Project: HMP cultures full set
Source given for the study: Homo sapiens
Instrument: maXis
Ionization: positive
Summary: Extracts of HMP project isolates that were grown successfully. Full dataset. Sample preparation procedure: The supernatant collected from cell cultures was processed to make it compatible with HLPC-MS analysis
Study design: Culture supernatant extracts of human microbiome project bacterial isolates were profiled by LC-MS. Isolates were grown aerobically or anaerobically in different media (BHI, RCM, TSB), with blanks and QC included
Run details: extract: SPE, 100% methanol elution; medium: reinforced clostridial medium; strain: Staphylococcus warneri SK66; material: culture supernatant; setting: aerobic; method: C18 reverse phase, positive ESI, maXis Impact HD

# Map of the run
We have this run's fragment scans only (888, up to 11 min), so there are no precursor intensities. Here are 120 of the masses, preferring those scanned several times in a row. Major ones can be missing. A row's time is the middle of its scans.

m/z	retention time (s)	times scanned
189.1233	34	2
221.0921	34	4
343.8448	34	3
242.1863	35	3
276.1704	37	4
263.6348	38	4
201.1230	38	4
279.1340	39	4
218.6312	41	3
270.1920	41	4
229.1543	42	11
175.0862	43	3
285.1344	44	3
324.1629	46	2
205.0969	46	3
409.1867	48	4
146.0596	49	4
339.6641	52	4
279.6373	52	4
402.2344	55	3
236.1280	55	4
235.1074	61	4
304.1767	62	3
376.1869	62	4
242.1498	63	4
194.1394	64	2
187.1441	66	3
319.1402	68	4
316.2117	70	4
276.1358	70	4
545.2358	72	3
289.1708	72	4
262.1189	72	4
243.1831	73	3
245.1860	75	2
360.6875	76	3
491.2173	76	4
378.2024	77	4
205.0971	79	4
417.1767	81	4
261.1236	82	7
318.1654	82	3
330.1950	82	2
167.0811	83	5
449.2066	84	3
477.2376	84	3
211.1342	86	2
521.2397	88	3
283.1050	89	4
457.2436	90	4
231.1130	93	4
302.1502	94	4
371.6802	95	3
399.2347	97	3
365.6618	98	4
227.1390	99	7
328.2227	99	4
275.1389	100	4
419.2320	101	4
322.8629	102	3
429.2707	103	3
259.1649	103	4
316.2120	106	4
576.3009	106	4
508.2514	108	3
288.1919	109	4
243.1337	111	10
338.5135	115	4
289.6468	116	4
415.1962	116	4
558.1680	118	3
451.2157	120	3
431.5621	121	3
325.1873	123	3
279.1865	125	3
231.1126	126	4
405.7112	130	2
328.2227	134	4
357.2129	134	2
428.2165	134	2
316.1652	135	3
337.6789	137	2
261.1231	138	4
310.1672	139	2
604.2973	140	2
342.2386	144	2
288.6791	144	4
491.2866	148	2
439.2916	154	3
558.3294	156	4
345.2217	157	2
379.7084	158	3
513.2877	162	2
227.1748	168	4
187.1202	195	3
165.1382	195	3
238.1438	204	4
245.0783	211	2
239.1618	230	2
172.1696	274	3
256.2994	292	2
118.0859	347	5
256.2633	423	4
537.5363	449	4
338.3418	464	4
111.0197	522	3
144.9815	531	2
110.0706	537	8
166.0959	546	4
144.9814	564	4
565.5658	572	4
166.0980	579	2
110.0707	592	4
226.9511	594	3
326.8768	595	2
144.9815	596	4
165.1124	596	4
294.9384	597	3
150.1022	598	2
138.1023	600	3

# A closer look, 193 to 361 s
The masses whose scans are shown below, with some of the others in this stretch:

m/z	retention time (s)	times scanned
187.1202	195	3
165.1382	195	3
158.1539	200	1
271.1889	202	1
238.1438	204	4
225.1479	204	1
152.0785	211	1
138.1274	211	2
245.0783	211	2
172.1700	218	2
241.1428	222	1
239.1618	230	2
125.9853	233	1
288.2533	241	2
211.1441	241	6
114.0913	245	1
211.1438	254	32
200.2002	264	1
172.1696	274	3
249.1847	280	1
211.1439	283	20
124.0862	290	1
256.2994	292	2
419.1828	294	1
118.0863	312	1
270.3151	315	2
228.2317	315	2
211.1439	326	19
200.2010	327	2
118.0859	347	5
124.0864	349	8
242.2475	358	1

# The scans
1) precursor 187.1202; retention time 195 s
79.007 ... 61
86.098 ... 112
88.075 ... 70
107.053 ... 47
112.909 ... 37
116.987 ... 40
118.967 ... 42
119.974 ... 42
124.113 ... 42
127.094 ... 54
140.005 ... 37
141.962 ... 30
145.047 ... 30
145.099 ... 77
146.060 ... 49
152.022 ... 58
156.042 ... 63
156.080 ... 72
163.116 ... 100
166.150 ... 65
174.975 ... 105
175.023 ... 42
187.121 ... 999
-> The ion is C10H16N2Na+. Another ion of the same compound would help confirm this.

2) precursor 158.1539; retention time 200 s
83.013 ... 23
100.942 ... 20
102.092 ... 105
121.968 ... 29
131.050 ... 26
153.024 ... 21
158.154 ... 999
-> Tentative composition C9H20NO+.

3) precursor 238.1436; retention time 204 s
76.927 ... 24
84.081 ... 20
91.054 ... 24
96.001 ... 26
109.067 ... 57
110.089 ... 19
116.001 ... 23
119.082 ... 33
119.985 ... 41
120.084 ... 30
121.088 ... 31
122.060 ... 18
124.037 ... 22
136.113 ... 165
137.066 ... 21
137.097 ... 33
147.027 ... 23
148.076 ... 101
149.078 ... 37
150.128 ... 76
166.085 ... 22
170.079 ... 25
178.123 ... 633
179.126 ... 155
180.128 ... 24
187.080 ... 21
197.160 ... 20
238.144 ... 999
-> Likely formula C13H19NO3 ([M+H]+, ion C13H20NO3+). This scan alone may not settle the call.
Annotated peaks:
- 137.097 = C9H13O+
- 148.076 = C9H10NO+ (C4H10O2 lost)
- 150.128 = C10H16N+ (C3H4O3 lost)
- 178.123 = C11H16NO+ (C2H4O2 lost)
- 238.144 = precursor

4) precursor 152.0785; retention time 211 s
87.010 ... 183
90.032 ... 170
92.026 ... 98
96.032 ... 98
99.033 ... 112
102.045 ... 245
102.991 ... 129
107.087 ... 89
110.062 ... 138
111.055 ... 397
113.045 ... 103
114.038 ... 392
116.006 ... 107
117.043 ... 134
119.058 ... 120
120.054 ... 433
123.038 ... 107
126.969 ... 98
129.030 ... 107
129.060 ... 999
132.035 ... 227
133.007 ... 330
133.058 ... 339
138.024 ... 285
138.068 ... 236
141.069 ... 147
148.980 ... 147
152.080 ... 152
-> Tentative composition C9H11O2+. The selected precursor is its M+1 isotope peak.

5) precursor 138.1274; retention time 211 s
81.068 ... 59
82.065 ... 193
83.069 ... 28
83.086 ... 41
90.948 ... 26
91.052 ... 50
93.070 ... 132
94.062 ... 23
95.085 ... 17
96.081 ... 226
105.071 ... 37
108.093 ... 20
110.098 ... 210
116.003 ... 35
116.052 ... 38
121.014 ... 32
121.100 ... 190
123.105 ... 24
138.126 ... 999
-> Likely formula C9H15N ([M+H]+, ion C9H16N+). This scan alone may not settle the call.
Possible structures for C9H15N [M+H]+ (probability):
- 35% Triallylamine, C=CCN(CC=C)CC=C
- 8% 3,5,5-trimethyl-7-azabicyclo[4.1.0]hept-2-ene, CC1=CC2NC2C(C)(C)C1
- 57% other
Annotated peaks:
- 82.065 = C5H8N+ (C4H8 lost)
- 83.086 = C6H11+ (C3H5N lost)
- 93.070 = C7H9+ (C2H7N lost)
- 95.085 = C7H11+ (C2H5N lost)
- 96.081 = C6H10N+ (C3H6 lost)
- 121.100 = C9H13+ (NH3 lost)
- 138.126 = precursor

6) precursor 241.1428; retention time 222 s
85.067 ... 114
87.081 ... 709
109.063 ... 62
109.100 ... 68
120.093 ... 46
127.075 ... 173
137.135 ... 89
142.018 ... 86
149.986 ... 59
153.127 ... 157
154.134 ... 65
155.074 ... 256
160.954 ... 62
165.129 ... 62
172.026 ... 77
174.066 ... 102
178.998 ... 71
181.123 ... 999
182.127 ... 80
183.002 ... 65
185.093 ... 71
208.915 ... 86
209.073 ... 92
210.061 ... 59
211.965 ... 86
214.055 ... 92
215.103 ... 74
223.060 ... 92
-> Tentative composition C13H21O4+. This scan alone may not settle the call.
Possible structures for C13H20O4 [M+H]+ (probability):
- 13% methyl 2-hydroxy-4-oxo-6-pentylcyclohex-2-ene-1-carboxylate, CCCCCC1CC(=O)C=C(O)C1C(=O)OC
- 87% other
Annotated peaks:
- 87.081 = C5H11O+
- 109.100 = C8H13+
- 127.075 = C7H11O2+
- 153.127 = C10H17O+ (C3H4O3 lost)
- 181.123 = C11H17O2+ (C2H4O2 lost)

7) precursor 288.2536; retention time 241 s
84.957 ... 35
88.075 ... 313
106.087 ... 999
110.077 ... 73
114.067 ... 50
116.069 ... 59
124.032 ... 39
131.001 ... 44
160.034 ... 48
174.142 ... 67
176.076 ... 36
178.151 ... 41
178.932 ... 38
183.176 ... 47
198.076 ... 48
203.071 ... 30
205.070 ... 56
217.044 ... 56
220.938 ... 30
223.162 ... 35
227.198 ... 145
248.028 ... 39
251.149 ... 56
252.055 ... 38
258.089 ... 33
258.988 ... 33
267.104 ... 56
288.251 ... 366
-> [M+H]+ of C16H33NO3; a weak lead is Lauryl diethanolamide, CCCCCCCCCCCC(=O)N(CCO)CCO or something close to it.
Annotated peaks:
- 88.075 = C4H10NO+
- 106.087 = C4H12NO2+
- 288.251 = precursor

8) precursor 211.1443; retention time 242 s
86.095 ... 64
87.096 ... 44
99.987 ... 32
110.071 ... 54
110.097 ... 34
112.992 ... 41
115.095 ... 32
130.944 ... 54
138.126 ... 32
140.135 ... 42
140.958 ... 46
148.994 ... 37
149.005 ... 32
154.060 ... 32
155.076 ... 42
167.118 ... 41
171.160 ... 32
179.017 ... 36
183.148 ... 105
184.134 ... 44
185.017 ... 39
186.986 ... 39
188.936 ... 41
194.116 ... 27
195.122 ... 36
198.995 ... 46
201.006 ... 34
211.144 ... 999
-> Tentative composition C11H19N2O2+.

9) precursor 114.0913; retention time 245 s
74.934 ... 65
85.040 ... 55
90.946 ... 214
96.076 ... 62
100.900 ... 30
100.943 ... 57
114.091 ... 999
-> Tentative composition C6H12NO+.

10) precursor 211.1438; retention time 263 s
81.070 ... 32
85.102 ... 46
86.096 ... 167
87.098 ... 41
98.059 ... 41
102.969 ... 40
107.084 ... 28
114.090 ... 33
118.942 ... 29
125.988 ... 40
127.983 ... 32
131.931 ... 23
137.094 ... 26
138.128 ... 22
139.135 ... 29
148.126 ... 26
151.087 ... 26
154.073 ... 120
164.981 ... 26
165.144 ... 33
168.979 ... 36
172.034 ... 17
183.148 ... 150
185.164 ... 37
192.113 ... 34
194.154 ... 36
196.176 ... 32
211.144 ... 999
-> [M+H]+ of C11H18N2O2; a weak lead is Cyclo(proline-leucine), CC(C)CC1NC(=O)C2CCCN2C1=O or something close to it.

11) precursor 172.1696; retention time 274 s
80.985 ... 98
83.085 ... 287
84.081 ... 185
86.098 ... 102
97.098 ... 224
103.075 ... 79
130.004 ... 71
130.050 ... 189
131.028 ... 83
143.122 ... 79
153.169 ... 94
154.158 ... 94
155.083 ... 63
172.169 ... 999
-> Likely formula C10H21NO ([M+H]+, ion C10H22NO+).

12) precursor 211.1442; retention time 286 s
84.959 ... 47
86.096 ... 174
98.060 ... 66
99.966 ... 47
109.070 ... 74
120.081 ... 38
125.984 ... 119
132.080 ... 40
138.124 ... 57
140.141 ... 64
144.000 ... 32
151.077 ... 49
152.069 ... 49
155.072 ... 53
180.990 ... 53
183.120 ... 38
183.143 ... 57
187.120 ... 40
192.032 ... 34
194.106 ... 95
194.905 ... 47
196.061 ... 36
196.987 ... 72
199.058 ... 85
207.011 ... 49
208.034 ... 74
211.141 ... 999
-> Small ions: 98.060 C5H8NO+, 86.096 C5H12N+. Commonly read as 86.096 (leucine or isoleucine immonium), though other structures fit. No formula scored well. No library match.

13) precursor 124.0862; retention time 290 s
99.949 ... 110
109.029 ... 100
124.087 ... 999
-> The ion is C6H10N3+. This scan alone may not settle the call.

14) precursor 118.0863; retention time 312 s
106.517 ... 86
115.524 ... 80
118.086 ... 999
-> Tentative composition C5H12NO2+. This scan alone may not settle the call.

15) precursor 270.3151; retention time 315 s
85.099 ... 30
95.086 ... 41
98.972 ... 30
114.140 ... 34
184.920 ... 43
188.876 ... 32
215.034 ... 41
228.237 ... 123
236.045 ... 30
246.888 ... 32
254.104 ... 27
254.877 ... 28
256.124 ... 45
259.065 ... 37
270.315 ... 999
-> Tentative composition C18H40N+.

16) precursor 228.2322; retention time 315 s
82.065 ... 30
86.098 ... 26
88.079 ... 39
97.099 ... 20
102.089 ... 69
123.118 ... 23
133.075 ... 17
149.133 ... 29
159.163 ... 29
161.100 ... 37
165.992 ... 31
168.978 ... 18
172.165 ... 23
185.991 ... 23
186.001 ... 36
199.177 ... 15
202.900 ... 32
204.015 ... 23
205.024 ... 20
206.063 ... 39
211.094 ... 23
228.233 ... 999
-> The ion is C14H30NO+. This scan alone may not settle the call.

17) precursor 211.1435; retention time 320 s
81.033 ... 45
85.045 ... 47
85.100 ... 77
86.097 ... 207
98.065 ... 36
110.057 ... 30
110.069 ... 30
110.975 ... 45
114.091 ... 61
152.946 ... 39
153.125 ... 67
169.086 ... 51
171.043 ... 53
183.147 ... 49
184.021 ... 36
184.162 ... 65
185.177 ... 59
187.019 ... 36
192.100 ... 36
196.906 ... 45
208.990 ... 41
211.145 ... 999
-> Small ions: 114.091 C6H12NO+, 81.033 C5H5O+. No formula scored well. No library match.

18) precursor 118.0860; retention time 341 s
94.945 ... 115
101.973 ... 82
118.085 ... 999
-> Tentative composition C5H12NO2+. This scan alone may not settle the call.

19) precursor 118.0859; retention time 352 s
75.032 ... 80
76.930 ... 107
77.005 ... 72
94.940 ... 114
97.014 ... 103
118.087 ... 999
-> Tentative composition C5H12NO2+.

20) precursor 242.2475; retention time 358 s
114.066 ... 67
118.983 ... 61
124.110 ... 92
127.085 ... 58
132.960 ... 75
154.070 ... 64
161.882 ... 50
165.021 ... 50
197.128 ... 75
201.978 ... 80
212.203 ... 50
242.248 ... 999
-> Tentative composition C15H32NO+. This scan alone may not settle the call.

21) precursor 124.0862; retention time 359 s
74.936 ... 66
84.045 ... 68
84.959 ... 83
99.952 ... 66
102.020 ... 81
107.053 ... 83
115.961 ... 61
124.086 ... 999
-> Tentative composition C6H10N3+. This scan alone may not settle the call.

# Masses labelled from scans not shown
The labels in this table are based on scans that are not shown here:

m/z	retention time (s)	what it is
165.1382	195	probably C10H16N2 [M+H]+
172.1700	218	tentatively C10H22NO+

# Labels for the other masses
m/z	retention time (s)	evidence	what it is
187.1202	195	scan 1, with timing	probably [M+Na]+ of the molecule that gives 165.1382 (C10H16N2)
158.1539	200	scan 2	tentatively C9H20NO+
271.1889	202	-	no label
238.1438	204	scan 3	probably C13H19NO3 [M+H]+
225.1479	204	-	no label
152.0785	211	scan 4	perhaps an isotope peak of C9H11O2+
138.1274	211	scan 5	probably C9H15N [M+H]+
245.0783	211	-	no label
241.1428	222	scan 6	tentatively C13H21O4+
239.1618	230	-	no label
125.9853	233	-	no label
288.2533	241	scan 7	tentatively Lauryl diethanolamide or an isomer, C16H33NO3 [M+H]+, usually a lab contaminant
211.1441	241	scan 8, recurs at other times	tentatively C11H19N2O2+ (perhaps background, or a peak's tail)
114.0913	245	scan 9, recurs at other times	tentatively C6H12NO+ (perhaps background, or a peak's tail)
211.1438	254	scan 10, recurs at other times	tentatively Cyclo(proline-leucine) or an isomer, C11H18N2O2 [M+H]+ (perhaps background, or a peak's tail)
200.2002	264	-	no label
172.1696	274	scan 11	probably C10H21NO [M+H]+
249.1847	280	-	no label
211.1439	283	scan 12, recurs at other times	no label (perhaps background, or a peak's tail)
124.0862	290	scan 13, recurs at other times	probably C6H10N3+ (perhaps background, or a peak's tail)
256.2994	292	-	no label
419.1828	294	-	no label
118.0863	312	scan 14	tentatively C5H12NO2+
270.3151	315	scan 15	tentatively C18H40N+
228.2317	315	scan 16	probably C14H30NO+
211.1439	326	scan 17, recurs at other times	no label (perhaps background, or a peak's tail)
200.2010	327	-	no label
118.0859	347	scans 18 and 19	tentatively C5H12NO2+
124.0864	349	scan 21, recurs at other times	tentatively C6H10N3+ (perhaps background, or a peak's tail)
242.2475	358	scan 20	tentatively C15H32NO+

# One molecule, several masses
- At 195 s, 2 masses probably come from one molecule, C10H16N2: 165.1382 [M+H]+ and 187.1202 [M+Na]+.